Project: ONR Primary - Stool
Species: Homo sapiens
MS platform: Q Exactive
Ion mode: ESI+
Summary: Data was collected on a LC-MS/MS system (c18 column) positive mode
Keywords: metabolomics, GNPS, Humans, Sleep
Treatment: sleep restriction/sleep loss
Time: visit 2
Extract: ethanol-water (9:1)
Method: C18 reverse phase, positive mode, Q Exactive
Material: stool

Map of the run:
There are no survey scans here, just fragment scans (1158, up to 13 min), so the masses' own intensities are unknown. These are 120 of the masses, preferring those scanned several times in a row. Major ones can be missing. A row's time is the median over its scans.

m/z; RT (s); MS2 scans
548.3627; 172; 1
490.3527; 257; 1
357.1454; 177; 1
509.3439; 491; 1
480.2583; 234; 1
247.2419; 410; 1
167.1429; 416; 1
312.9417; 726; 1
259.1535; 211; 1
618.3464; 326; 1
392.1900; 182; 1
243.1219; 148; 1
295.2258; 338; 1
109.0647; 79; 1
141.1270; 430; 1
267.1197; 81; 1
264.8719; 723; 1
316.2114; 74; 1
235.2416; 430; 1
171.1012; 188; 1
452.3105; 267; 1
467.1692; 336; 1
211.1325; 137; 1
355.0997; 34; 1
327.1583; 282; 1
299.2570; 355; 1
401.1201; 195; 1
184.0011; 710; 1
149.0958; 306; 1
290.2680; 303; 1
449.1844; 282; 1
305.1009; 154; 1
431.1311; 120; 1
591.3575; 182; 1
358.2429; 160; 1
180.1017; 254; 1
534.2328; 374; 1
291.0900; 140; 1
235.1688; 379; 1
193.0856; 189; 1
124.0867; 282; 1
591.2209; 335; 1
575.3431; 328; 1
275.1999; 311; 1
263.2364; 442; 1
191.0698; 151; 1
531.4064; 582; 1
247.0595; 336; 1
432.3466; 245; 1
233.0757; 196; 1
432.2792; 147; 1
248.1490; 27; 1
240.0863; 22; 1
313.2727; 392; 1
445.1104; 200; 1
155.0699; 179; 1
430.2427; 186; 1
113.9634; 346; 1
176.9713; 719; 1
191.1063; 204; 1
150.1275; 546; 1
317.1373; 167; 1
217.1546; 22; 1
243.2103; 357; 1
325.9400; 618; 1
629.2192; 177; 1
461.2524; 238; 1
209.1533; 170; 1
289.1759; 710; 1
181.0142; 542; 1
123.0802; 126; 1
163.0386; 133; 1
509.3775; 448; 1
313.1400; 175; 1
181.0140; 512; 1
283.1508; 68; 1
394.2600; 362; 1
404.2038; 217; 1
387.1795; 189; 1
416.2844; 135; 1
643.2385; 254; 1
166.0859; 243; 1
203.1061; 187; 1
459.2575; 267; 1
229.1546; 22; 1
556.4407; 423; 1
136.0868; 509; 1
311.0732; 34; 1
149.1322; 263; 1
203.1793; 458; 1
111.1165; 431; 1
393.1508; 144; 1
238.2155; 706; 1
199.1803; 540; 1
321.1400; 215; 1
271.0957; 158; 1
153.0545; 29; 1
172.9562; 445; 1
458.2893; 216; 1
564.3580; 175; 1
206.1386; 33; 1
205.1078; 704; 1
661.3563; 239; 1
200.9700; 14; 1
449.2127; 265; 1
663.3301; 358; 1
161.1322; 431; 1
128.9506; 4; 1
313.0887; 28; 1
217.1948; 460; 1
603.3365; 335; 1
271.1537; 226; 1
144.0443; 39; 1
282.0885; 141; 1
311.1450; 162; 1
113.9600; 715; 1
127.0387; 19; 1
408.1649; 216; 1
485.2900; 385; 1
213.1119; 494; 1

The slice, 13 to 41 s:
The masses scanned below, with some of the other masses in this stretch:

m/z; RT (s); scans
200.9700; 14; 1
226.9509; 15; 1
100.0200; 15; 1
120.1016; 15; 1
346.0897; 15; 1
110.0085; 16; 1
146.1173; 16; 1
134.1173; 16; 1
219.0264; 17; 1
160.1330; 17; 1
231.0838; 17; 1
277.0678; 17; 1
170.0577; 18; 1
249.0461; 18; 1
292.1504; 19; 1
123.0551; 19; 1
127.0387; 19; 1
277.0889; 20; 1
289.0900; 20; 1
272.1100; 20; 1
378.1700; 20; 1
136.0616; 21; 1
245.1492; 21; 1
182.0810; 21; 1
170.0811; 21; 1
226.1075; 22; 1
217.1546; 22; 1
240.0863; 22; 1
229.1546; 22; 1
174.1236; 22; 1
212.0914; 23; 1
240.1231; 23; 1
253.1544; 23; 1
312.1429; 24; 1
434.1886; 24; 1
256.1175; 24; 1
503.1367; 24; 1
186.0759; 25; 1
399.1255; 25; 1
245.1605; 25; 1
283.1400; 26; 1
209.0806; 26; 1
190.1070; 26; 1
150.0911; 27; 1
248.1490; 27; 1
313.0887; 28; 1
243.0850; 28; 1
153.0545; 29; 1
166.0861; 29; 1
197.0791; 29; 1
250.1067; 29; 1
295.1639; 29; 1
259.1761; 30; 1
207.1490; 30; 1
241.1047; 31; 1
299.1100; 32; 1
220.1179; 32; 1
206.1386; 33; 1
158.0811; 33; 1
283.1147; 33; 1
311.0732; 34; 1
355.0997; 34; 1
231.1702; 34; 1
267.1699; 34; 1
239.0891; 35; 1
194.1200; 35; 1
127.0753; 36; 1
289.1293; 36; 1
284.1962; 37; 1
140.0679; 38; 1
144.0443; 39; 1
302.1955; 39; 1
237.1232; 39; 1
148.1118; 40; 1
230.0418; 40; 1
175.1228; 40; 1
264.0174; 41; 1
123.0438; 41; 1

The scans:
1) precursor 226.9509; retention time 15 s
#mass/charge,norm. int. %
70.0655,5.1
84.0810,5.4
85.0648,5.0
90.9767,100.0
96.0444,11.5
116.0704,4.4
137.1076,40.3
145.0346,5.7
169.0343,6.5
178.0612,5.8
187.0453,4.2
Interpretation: Reads as salt cluster ion.

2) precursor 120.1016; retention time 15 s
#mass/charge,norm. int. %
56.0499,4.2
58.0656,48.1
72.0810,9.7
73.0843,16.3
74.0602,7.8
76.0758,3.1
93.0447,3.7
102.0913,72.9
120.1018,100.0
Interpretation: The ion is C5H14NO2+.
Peaks: 120.1018: C5H14NO2+ (precursor); 102.0913: C5H12NO+ (H2O lost); 76.0758: C3H10NO+ (C2H4O lost); 74.0602: C3H8NO+ (C2H6O lost); 72.0810: C4H10N+ (CH4O2 lost); 58.0656: C3H8N+ (C2H6O2 lost); 56.0499: C3H6N+
Ranked candidates for C5H13NO2 [M+H]+: 1-hydroxy-2-(trimethylazaniumyl)ethanolate, C[N+](C)(C)CC([O-])O (47%); other (53%)

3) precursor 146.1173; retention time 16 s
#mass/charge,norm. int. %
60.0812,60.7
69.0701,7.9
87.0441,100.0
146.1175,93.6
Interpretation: The ion is C7H16NO2+.
Peaks: 146.1175: C7H16NO2+ (precursor); 87.0441: C4H7O2+ (C3H9N lost); 69.0701: C5H9+ (C2H7NO2 lost); 60.0812: C3H10N+ (C4H6O2 lost)

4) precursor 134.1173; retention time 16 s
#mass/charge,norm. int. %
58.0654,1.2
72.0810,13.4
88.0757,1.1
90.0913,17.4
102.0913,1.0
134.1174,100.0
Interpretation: The ion is C6H16NO2+.
Peaks: 134.1174: C6H16NO2+ (precursor); 102.0913: C5H12NO+ (CH4O lost); 90.0913: C4H12NO+ (C2H4O lost); 88.0757: C4H10NO+ (C2H6O lost); 72.0810: C4H10N+ (C2H6O2 lost); 58.0654: C3H8N+ (C3H8O2 lost)
Ranked candidates: bis(2-hydroxyethyl)-dimethylazanium, C[N+](C)(CCO)CCO as [M]+ (46%); Ethyl diethanolamine, CCN(CCO)CCO as [M+H]+ (3%); other (51%)

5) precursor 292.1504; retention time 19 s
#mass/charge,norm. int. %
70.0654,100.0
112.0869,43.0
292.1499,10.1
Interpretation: Mass differences fit C6H12O6 to 112.0869. Small ions: 112.0869 C5H10N3+, 70.0654 C4H8N+. Often a marker: 70.0654 (proline immonium); isomers are possible. No formula scored well. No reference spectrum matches.

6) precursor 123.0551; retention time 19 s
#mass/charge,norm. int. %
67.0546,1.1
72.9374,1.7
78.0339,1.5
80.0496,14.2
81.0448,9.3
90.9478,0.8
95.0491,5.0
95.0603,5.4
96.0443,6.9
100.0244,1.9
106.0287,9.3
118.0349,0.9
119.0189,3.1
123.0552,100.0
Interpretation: The ion is C6H7N2O+.
Peaks: 123.0552: C6H7N2O+ (precursor); 106.0287: C6H4NO+ (NH3 lost); 96.0443: C5H6NO+ (HCN lost); 95.0603: C5H7N2+ (CO lost); 81.0448: C4H5N2+ (C2H2O lost); 80.0496: C5H6N+ (HNCO lost); 78.0339: C5H4N+ (CH3NO lost); 67.0546: C5H7+ (CN2O lost)

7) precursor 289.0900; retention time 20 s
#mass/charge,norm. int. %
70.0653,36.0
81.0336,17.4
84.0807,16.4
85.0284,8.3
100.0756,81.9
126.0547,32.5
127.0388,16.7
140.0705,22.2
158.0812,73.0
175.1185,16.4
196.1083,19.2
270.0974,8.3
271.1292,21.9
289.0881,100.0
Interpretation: Small ions: 158.0812 C7H12NO3+, 140.0705 C7H10NO2+, 127.0388 C6H7O3+, 126.0547 C6H8NO2+, 100.0756 C5H10NO+, 85.0284 C4H5O2+, 84.0807 C5H10N+, 81.0336 C5H5O+, 70.0653 C4H8N+. Often a marker: 84.0807 (lysine or pipecolate immonium), 70.0653 (proline immonium); isomers are possible. Ranked ion formulas (unconfirmed): C11H14N4NaO4+ 0.14. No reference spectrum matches.

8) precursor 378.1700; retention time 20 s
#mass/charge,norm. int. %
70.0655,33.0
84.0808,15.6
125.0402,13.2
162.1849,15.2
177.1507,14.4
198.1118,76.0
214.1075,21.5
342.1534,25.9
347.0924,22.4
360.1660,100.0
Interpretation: Small ions: 84.0808 C5H10N+, 70.0655 C4H8N+. Often a marker: 84.0808 (lysine or pipecolate immonium), 70.0655 (proline immonium); isomers are possible. No formula scored well. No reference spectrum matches.

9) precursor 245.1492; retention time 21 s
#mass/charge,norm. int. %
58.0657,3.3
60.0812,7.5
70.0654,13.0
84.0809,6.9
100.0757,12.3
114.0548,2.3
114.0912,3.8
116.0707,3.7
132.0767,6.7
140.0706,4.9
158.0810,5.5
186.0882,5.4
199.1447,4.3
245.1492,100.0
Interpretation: The ion is C11H21N2O4+.
Peaks: 245.1492: C11H21N2O4+ (precursor); 199.1447: C10H19N2O2+ (CH2O2 lost); 158.0810: C7H12NO3+ (C4H9NO lost); 140.0706: C7H10NO2+; 116.0707: C5H10NO2+; 114.0912: C6H12NO+; 114.0548: C5H8NO2+; 100.0757: C5H10NO+; 84.0809: C5H10N+; 70.0654: C4H8N+; 60.0812: C3H10N+; 58.0657: C3H8N+

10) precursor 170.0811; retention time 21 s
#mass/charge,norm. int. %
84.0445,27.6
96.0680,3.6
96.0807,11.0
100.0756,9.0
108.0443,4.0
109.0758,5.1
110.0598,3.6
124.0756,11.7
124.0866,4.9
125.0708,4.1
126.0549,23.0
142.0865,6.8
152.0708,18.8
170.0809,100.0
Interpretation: The ion is C8H12NO3+.
Peaks: 170.0809: C8H12NO3+ (precursor); 152.0708: C8H10NO2+ (H2O lost); 142.0865: C7H12NO2+ (CO lost); 126.0549: C6H8NO2+ (C2H4O lost); 124.0756: C7H10NO+ (CH2O2 lost); 110.0598: C6H8NO+ (C2H4O2 lost); 108.0443: C6H6NO+ (C2H6O2 lost); 100.0756: C5H10NO+ (C3H2O2 lost); 96.0807: C6H10N+ (C2H2O3 lost); 84.0445: C4H6NO+ (C4H6O2 lost)

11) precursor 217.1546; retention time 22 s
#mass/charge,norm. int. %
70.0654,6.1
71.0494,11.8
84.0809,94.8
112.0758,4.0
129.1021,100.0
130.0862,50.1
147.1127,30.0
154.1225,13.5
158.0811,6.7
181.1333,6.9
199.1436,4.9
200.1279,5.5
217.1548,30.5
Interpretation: Level 2: Lys-C4:0 | C10H20N2O3 | [M+H]+ | CCCC(=O)NC(CCCCN)C(=O)O The spectrum does not separate it from C4:0 N-Acyl Lysine (CCCC(=O)NCCCCC(N)C(=O)O).
Peaks: 217.1548: C10H21N2O3+ (precursor); 200.1279: C10H18NO3+ (NH3 lost); 199.1436: C10H19N2O2+ (H2O lost); 181.1333: C10H17N2O+ (2 H2O lost); 154.1225: C9H16NO+ (CH5NO2 lost); 147.1127: C6H15N2O2+ (C4H6O lost); 130.0862: C6H12NO2+ (C4H9NO lost); 129.1021: C6H13N2O+ (C4H8O2 lost); 112.0758: C6H10NO+; 84.0809: C5H10N+; 71.0494: C4H7O+; 70.0654: C4H8N+

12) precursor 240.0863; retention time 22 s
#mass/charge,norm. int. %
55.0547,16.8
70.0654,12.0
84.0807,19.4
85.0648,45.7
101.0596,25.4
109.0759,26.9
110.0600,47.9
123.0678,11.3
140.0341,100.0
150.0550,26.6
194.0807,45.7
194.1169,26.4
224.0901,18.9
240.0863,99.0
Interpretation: C11H14NO5+; most likely C11H13NO5 as [M+H]+. No structure assigned.
Peaks: 240.0863: C11H14NO5+ (precursor); 194.0807: C10H12NO3+ (CH2O2 lost); 150.0550: C8H8NO2+ (C3H6O3 lost); 140.0341: C6H6NO3+; 123.0678: C7H9NO+•; 110.0600: C6H8NO+; 101.0596: C5H9O2+; 85.0648: C5H9O+; 84.0807: C5H10N+; 70.0654: C4H8N+; 55.0547: C4H7+

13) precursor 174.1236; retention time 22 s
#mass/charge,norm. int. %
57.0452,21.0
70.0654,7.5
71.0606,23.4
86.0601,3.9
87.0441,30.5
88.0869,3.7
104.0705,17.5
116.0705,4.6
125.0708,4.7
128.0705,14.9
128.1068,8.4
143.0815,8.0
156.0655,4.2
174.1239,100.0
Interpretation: C7H16N3O2+; most likely C7H15N3O2 as [M+H]+. No structure assigned. Likely class: Carboxylic acids and derivatives.
Peaks: 174.1239: C7H16N3O2+ (precursor); 143.0815: C6H11N2O2+ (CH5N lost); 128.0705: C6H10NO2+ (CH6N2 lost); 125.0708: C6H9N2O+; 116.0705: C5H10NO2+ (C2H6N2 lost); 104.0705: C4H10NO2+ (C3H6N2 lost); 88.0869: C3H10N3+ (C4H6O2 lost); 87.0441: C4H7O2+ (C3H9N3 lost); 86.0601: C4H8NO+ (C3H8N2O lost); 71.0606: C3H7N2+; 70.0654: C4H8N+; 57.0452: C2H5N2+
Ranked candidates for C7H15N3O2 [M+H]+: CN=C(NC)NCCCC(=O)O (in silico) (21%); other (79%)

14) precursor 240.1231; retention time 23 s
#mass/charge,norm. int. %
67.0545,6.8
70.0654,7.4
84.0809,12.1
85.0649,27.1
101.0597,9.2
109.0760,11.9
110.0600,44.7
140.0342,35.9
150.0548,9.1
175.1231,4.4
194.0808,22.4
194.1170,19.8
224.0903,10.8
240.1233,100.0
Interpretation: C12H18NO4+; most likely C12H17NO4 as [M+H]+. No structure assigned.
Peaks: 240.1233: C12H18NO4+ (precursor); 194.1170: C11H16NO2+ (CH2O2 lost); 194.0808: C10H12NO3+ (C2H6O lost); 150.0548: C8H8NO2+ (C4H10O2 lost); 140.0342: C6H6NO3+; 110.0600: C6H8NO+; 101.0597: C5H9O2+; 85.0649: C5H9O+; 84.0809: C5H10N+; 70.0654: C4H8N+; 67.0545: C5H7+

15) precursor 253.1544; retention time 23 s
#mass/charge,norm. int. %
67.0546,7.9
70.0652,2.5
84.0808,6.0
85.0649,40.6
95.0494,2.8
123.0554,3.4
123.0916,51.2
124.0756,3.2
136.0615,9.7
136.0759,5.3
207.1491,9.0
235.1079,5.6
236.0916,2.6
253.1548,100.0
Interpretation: The ion is C13H21N2O3+.
Peaks: 253.1548: C13H21N2O3+ (precursor); 207.1491: C12H19N2O+ (CH2O2 lost); 136.0759: C8H10NO+; 124.0756: C7H10NO+; 123.0916: C7H11N2+; 123.0554: C6H7N2O+; 95.0494: C6H7O+; 85.0649: C5H9O+; 84.0808: C5H10N+; 70.0652: C4H8N+; 67.0546: C5H7+

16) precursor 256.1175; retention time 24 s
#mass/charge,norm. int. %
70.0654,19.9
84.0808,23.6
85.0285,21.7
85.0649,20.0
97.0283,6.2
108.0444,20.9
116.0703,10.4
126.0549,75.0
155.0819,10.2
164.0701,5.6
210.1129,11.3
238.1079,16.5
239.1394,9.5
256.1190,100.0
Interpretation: The ion is C12H18NO5+.
Peaks: 256.1190: C12H18NO5+ (precursor); 238.1079: C12H16NO4+ (H2O lost); 210.1129: C11H16NO3+ (CH2O2 lost); 164.0701: C9H10NO2+ (C3H8O3 lost); 126.0549: C6H8NO2+; 116.0703: C5H10NO2+; 108.0444: C6H6NO+; 97.0283: C5H5O2+; 85.0649: C5H9O+; 85.0285: C4H5O2+; 84.0808: C5H10N+; 70.0654: C4H8N+

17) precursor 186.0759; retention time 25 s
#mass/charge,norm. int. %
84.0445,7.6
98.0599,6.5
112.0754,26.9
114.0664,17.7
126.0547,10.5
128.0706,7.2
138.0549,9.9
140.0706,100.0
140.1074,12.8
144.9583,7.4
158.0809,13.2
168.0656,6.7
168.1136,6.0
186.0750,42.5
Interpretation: The ion is C8H12NO4+.
Peaks: 186.0750: C8H12NO4+ (precursor); 168.0656: C8H10NO3+ (H2O lost); 158.0809: C7H12NO3+ (CO lost); 140.0706: C7H10NO2+ (CH2O2 lost); 138.0549: C7H8NO2+ (CH4O2 lost); 128.0706: C6H10NO2+ (C2H2O2 lost); 126.0547: C6H8NO2+ (C2H4O2 lost); 112.0754: C6H10NO+ (C2H2O3 lost); 98.0599: C5H8NO+ (C3H4O3 lost); 84.0445: C4H6NO+

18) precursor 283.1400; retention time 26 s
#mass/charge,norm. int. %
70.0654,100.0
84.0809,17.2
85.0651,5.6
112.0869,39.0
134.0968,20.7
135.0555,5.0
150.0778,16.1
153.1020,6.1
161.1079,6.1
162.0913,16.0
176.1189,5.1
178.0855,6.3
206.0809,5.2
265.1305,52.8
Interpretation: C12H19N4O4+; most likely C12H18N4O4 as [M+H]+. No structure assigned.
Peaks: 206.0809: C11H12NO3+ (CH7N3O lost); 178.0855: C10H12NO2+; 176.1189: C10H14N3+; 162.0913: C10H12NO+; 161.1079: C10H13N2+; 153.1020: C8H13N2O+; 150.0778: C8H10N2O+•; 135.0555: C7H7N2O+; 134.0968: C9H12N+; 112.0869: C5H10N3+; 85.0651: C5H9O+; 84.0809: C5H10N+; 70.0654: C4H8N+
Ranked candidates for C12H18N4O4 [M+H]+: N=C(N)NCCCC(C(=O)O)n1c(C=O)ccc1CO (in silico) (13%); NC(N)=NCCCC(N=Cc1ccc(CO)o1)C(=O)O (9%); other (78%)

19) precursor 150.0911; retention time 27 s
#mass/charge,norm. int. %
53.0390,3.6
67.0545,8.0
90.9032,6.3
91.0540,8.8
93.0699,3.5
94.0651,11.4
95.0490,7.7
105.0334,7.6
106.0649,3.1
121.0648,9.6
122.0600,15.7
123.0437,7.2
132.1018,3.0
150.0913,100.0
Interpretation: The ion is C9H12NO+.
Peaks: 150.0913: C9H12NO+ (precursor); 122.0600: C7H8NO+ (C2H4 lost); 121.0648: C8H9O+ (CH3N lost); 106.0649: C7H8N+ (C2H4O lost); 105.0334: C7H5O+ (C2H7N lost); 95.0490: C6H7O+ (C3H5N lost); 94.0651: C6H8N+ (C3H4O lost); 93.0699: C7H9+ (C2H3NO lost); 91.0540: C7H7+ (C2H5NO lost); 67.0545: C5H7+ (C4H5NO lost); 53.0390: C4H5+ (C5H7NO lost)

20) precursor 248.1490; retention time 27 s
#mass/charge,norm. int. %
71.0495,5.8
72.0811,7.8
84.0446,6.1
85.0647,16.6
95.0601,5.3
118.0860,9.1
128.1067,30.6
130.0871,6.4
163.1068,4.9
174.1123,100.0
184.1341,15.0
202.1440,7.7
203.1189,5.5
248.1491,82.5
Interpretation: C11H22NO5+; most likely C11H21NO5 as [M+H]+. No structure assigned.
Peaks: 248.1491: C11H22NO5+ (precursor); 202.1440: C10H20NO3+ (CH2O2 lost); 174.1123: C8H16NO3+ (C3H6O2 lost); 130.0871: C6H12NO2+; 128.1067: C7H14NO+; 118.0860: C5H12NO2+; 85.0647: C5H9O+; 84.0446: C4H6NO+; 72.0811: C4H10N+; 71.0495: C4H7O+

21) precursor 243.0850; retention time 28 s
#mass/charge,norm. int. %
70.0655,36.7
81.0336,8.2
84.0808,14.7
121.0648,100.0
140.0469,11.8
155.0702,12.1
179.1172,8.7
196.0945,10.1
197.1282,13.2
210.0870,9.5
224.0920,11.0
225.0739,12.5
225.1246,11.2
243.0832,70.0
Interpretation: Mass differences fit H2O to 225.0739. Small ions: 155.0702 C8H11O3+, 121.0648 C8H9O+, 84.0808 C5H10N+, 81.0336 C5H5O+, 70.0655 C4H8N+. Often a marker: 70.0655 (proline immonium); isomers are possible. No formula scored well. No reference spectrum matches.

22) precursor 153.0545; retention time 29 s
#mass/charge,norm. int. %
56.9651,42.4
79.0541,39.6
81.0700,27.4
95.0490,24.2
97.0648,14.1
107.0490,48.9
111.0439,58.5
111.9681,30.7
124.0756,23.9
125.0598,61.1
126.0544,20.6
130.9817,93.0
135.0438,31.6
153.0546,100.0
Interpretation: Mass differences fit CO to 125.0598, C2H2O to 111.0439, CH2O2 to 107.0490, C2H2O3 to 79.0541. Small ions: 125.0598 C7H9O2+, 111.0439 C6H7O2+, 107.0490 C7H7O+, 97.0648 C6H9O+, 95.0490 C6H7O+, 81.0700 C6H9+, 79.0541 C6H7+. No formula scored well. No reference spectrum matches.

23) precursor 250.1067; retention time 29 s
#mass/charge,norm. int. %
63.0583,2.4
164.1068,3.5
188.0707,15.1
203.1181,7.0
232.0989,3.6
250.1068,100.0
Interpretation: C13H16NO4+; most likely C13H15NO4 as [M+H]+. No structure assigned.
Peaks: 250.1068: C13H16NO4+ (precursor); 188.0707: C11H10NO2+ (C2H6O2 lost); 164.1068: C10H14NO+ (C3H2O3 lost)

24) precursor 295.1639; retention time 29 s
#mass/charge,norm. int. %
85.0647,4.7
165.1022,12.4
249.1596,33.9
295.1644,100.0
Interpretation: C15H23N2O4+; most likely C15H22N2O4 as [M+H]+. No structure assigned. Likely class: Carboxylic acids and derivatives.
Peaks: 295.1644: C15H23N2O4+ (precursor); 249.1596: C14H21N2O2+ (CH2O2 lost); 165.1022: C9H13N2O+; 85.0647: C5H9O+

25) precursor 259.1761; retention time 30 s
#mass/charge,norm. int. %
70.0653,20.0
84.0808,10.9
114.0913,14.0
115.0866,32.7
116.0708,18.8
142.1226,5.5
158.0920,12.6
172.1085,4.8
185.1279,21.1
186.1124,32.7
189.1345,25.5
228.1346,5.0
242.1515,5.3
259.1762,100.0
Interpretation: C11H23N4O3+; most likely C11H22N4O3 as [M+H]+. No structure assigned.
Peaks: 259.1762: C11H23N4O3+ (precursor); 228.1346: C10H18N3O3+ (CH5N lost); 189.1345: C7H17N4O2+ (C4H6O lost); 186.1124: C9H16NO3+ (C2H7N3 lost); 185.1279: C9H17N2O2+ (C2H6N2O lost); 172.1085: C7H14N3O2+ (C4H9NO lost); 158.0920: C6H12N3O2+; 142.1226: C8H16NO+; 116.0708: C5H10NO2+; 115.0866: C5H11N2O+; 114.0913: C6H12NO+; 84.0808: C5H10N+; 70.0653: C4H8N+
Ranked candidates for C11H22N4O3 [M+H]+: CCCC(=O)NC(CCCNC(N)=NC)C(=O)O (in silico) (17%); other (83%)

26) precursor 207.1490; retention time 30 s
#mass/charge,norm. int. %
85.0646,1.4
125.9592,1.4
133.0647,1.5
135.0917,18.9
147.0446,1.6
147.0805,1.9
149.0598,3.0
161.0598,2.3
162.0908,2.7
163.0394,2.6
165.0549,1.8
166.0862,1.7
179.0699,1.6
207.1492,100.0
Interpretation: C12H19N2O+; most likely C12H18N2O as [M+H]+. No structure assigned.
Peaks: 207.1492: C12H19N2O+ (precursor); 162.0908: C10H12NO+ (C2H7N lost); 147.0805: C10H11O+ (C2H8N2 lost); 135.0917: C8H11N2+ (C4H8O lost); 133.0647: C9H9O+ (C3H10N2 lost); 85.0646: C5H9O+

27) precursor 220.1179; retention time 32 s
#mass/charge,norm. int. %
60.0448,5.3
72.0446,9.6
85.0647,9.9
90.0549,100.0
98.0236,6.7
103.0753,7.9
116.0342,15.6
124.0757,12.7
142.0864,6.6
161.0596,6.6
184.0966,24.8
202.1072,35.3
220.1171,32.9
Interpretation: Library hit: pantothenic acid; C9H17NO5; [M+H]+; CC(C)(CO)C(O)C(=O)NCCC(=O)O.
Peaks: 220.1171: C9H18NO5+ (precursor); 202.1072: C9H16NO4+ (H2O lost); 184.0966: C9H14NO3+ (2 H2O lost); 142.0864: C7H12NO2+ (C2H6O3 lost); 124.0757: C7H10NO+; 116.0342: C4H6NO3+; 103.0753: C5H11O2+; 98.0236: C4H4NO2+; 90.0549: C3H8NO2+; 85.0647: C5H9O+; 72.0446: C3H6NO+

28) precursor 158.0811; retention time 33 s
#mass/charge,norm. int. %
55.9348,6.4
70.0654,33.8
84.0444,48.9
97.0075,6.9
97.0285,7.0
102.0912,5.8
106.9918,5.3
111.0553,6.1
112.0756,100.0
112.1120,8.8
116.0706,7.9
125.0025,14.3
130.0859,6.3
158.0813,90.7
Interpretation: The ion is C7H12NO3+. Likely class: Carboxylic acids and derivatives.
Peaks: 158.0813: C7H12NO3+ (precursor); 130.0859: C6H12NO2+ (CO lost); 116.0706: C5H10NO2+ (C2H2O lost); 112.0756: C6H10NO+ (CH2O2 lost); 102.0912: C5H12NO+ (C2O2 lost); 97.0285: C5H5O2+ (C2H7NO lost); 84.0444: C4H6NO+ (C3H6O2 lost); 70.0654: C4H8N+ (C3H4O3 lost)
Ranked candidates: 2-(ethylamino)pentanedioic acid, CCNC(CCC(=O)O)C(=O)O as [M+H-H2O]+ (10%); 1-ethyl-5-oxopyrrolidine-2-carboxylic acid, CCN1C(=O)CCC1C(=O)O as [M+H]+ (6%); other (84%)

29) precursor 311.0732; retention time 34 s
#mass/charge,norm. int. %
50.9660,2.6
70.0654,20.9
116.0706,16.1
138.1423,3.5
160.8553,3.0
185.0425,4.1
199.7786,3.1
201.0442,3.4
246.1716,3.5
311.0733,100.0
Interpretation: Small ions: 116.0706 C5H10NO2+, 70.0654 C4H8N+. Often a marker: 70.0654 (proline immonium); isomers are possible. No formula scored well. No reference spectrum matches.

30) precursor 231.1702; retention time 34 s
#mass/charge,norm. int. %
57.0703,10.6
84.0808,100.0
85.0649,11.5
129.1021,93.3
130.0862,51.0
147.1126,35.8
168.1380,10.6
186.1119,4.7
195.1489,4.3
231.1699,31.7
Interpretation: C11H23N2O3+; most likely C11H22N2O3 as [M+H]+. No structure assigned. Likely class: Carboxylic acids and derivatives.
Peaks: 231.1699: C11H23N2O3+ (precursor); 195.1489: C11H19N2O+ (2 H2O lost); 186.1119: C9H16NO3+ (C2H7N lost); 168.1380: C10H18NO+ (CH5NO2 lost); 147.1126: C6H15N2O2+ (C5H8O lost); 130.0862: C6H12NO2+; 129.1021: C6H13N2O+; 85.0649: C5H9O+; 84.0808: C5H10N+; 57.0703: C4H9+
Ranked candidates for C11H22N2O3 [M+H]+: 6-amino-2-(3-methylbutanoylamino)hexanoic acid, CC(C)CC(=O)NC(CCCCN)C(=O)O (12%); Lys-C5:0, CCCCC(=O)NC(CCCCN)C(=O)O (in silico) (12%); 2-amino-6-(pentanoylamino)hexanoic acid, CCCCC(=O)NCCCCC(N)C(=O)O (in silico) (3%); other (73%)

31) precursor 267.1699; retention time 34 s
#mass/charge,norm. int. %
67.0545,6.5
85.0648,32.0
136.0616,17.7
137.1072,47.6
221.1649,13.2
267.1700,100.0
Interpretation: The ion is C14H23N2O3+.
Peaks: 267.1700: C14H23N2O3+ (precursor); 221.1649: C13H21N2O+ (CH2O2 lost); 137.1072: C8H13N2+; 85.0648: C5H9O+; 67.0545: C5H7+

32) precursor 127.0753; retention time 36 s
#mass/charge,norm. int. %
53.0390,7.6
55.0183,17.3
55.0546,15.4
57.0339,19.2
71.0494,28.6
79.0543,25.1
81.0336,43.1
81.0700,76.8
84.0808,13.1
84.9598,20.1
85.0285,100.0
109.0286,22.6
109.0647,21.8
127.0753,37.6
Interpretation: Mass differences fit H2O to 109.0647, C3H6 to 85.0285, CH2O2 to 81.0700, C2H6O to 81.0336. Small ions: 109.0647 C7H9O+, 85.0285 C4H5O2+, 81.0700 C6H9+, 81.0336 C5H5O+, 79.0543 C6H7+, 71.0494 C4H7O+, 57.0339 C3H5O+, 55.0546 C4H7+, 55.0183 C3H3O+, 53.0390 C4H5+. No formula scored well. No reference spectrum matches.

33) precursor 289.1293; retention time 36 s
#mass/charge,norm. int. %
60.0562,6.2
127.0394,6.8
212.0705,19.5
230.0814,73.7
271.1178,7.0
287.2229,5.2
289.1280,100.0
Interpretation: Tentative composition C14H17N4O3+.
Peaks: 289.1280: C14H17N4O3+ (precursor); 271.1178: C14H15N4O2+ (H2O lost); 230.0814: C13H12NO3+ (CH5N3 lost); 212.0705: C13H10NO2+ (CH7N3O lost); 127.0394: C6H7O3+

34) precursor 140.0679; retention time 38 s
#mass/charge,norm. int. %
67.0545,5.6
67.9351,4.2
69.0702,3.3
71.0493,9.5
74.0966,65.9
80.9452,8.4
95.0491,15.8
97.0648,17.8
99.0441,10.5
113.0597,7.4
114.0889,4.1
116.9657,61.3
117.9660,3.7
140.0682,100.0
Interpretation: Tentative composition C5H11NNaO2+. The call may need more than this one scan. Much of the strong signal is not assigned to this ion.

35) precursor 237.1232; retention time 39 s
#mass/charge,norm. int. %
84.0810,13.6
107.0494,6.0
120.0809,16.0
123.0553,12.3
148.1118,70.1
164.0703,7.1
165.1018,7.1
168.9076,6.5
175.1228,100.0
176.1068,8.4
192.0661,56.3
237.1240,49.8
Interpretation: The ion is C12H17N2O3+. A better scan would help confirm this.
Peaks: 237.1240: C12H17N2O3+ (precursor); 192.0661: C10H10NO3+ (C2H7N lost); 176.1068: C11H14NO+ (CH3NO2 lost); 175.1228: C11H15N2+ (CH2O3 lost); 165.1018: C9H13N2O+ (C3H4O2 lost); 164.0703: C9H10NO2+ (C3H7NO lost); 148.1118: C10H14N+ (C2H3NO3 lost); 123.0553: C6H7N2O+; 120.0809: C8H10N+; 107.0494: C7H7O+; 84.0810: C5H10N+
Ranked candidates for C12H18N2O4 [M+H-H2O]+: pyrraline, NC(CCCCn1c(C=O)ccc1CO)C(=O)O (12%); other (88%)

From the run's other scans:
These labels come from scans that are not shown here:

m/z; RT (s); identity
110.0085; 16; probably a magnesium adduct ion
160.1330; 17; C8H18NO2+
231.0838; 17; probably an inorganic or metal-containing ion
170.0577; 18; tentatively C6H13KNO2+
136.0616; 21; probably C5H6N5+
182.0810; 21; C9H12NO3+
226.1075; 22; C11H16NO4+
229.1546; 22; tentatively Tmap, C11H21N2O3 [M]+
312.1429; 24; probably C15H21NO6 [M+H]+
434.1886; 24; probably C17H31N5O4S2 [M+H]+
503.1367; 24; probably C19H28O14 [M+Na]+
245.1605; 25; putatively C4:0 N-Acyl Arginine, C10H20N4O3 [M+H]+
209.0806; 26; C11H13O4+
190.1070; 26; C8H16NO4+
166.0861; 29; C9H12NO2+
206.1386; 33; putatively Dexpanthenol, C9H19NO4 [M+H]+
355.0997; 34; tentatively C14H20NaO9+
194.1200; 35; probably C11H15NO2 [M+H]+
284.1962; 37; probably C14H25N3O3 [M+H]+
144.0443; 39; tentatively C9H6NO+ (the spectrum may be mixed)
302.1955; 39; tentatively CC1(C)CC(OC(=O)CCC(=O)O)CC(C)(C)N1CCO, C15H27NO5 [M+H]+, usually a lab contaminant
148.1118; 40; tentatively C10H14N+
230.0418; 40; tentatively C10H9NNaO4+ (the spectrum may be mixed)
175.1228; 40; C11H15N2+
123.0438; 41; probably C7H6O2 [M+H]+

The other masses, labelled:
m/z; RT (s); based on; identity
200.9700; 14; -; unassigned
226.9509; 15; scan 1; probably a salt cluster ion
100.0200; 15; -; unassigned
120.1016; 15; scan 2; C5H14NO2+
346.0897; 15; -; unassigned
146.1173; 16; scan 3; C7H16NO2+
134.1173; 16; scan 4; C6H16NO2+
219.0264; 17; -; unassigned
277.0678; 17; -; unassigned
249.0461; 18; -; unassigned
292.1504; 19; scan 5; unassigned
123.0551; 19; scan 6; C6H7N2O+
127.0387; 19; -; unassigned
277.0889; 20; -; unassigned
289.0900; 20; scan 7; unassigned
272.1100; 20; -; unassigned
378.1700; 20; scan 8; unassigned
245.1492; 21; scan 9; C11H21N2O4+
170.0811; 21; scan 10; C8H12NO3+
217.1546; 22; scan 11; putatively Lys-C4:0 or an isomer, C10H20N2O3 [M+H]+
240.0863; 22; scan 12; probably C11H13NO5 [M+H]+
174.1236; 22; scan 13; probably C7H15N3O2 [M+H]+
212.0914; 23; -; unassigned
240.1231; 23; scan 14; probably C12H17NO4 [M+H]+
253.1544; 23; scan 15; C13H21N2O3+
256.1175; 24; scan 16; C12H18NO5+
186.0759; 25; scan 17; C8H12NO4+
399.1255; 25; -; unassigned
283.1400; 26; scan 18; probably C12H18N4O4 [M+H]+
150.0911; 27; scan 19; C9H12NO+
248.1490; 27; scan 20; probably C11H21NO5 [M+H]+
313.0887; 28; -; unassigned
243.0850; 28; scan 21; unassigned
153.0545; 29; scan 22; unassigned
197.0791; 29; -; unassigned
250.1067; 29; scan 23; probably C13H15NO4 [M+H]+
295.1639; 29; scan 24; probably C15H22N2O4 [M+H]+
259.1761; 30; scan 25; probably C11H22N4O3 [M+H]+
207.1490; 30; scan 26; probably C12H18N2O [M+H]+
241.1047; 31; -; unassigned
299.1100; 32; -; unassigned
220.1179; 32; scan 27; putatively pantothenic acid, C9H17NO5 [M+H]+
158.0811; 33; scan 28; C7H12NO3+
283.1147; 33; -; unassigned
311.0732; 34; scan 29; unassigned
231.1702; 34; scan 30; probably C11H22N2O3 [M+H]+
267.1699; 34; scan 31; C14H23N2O3+
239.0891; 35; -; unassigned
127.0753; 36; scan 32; unassigned
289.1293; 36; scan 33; tentatively C14H17N4O3+
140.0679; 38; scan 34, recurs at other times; tentatively C5H11NNaO2+ (the spectrum may be mixed) (perhaps background, or a peak's tail)
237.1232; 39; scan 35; probably C12H17N2O3+
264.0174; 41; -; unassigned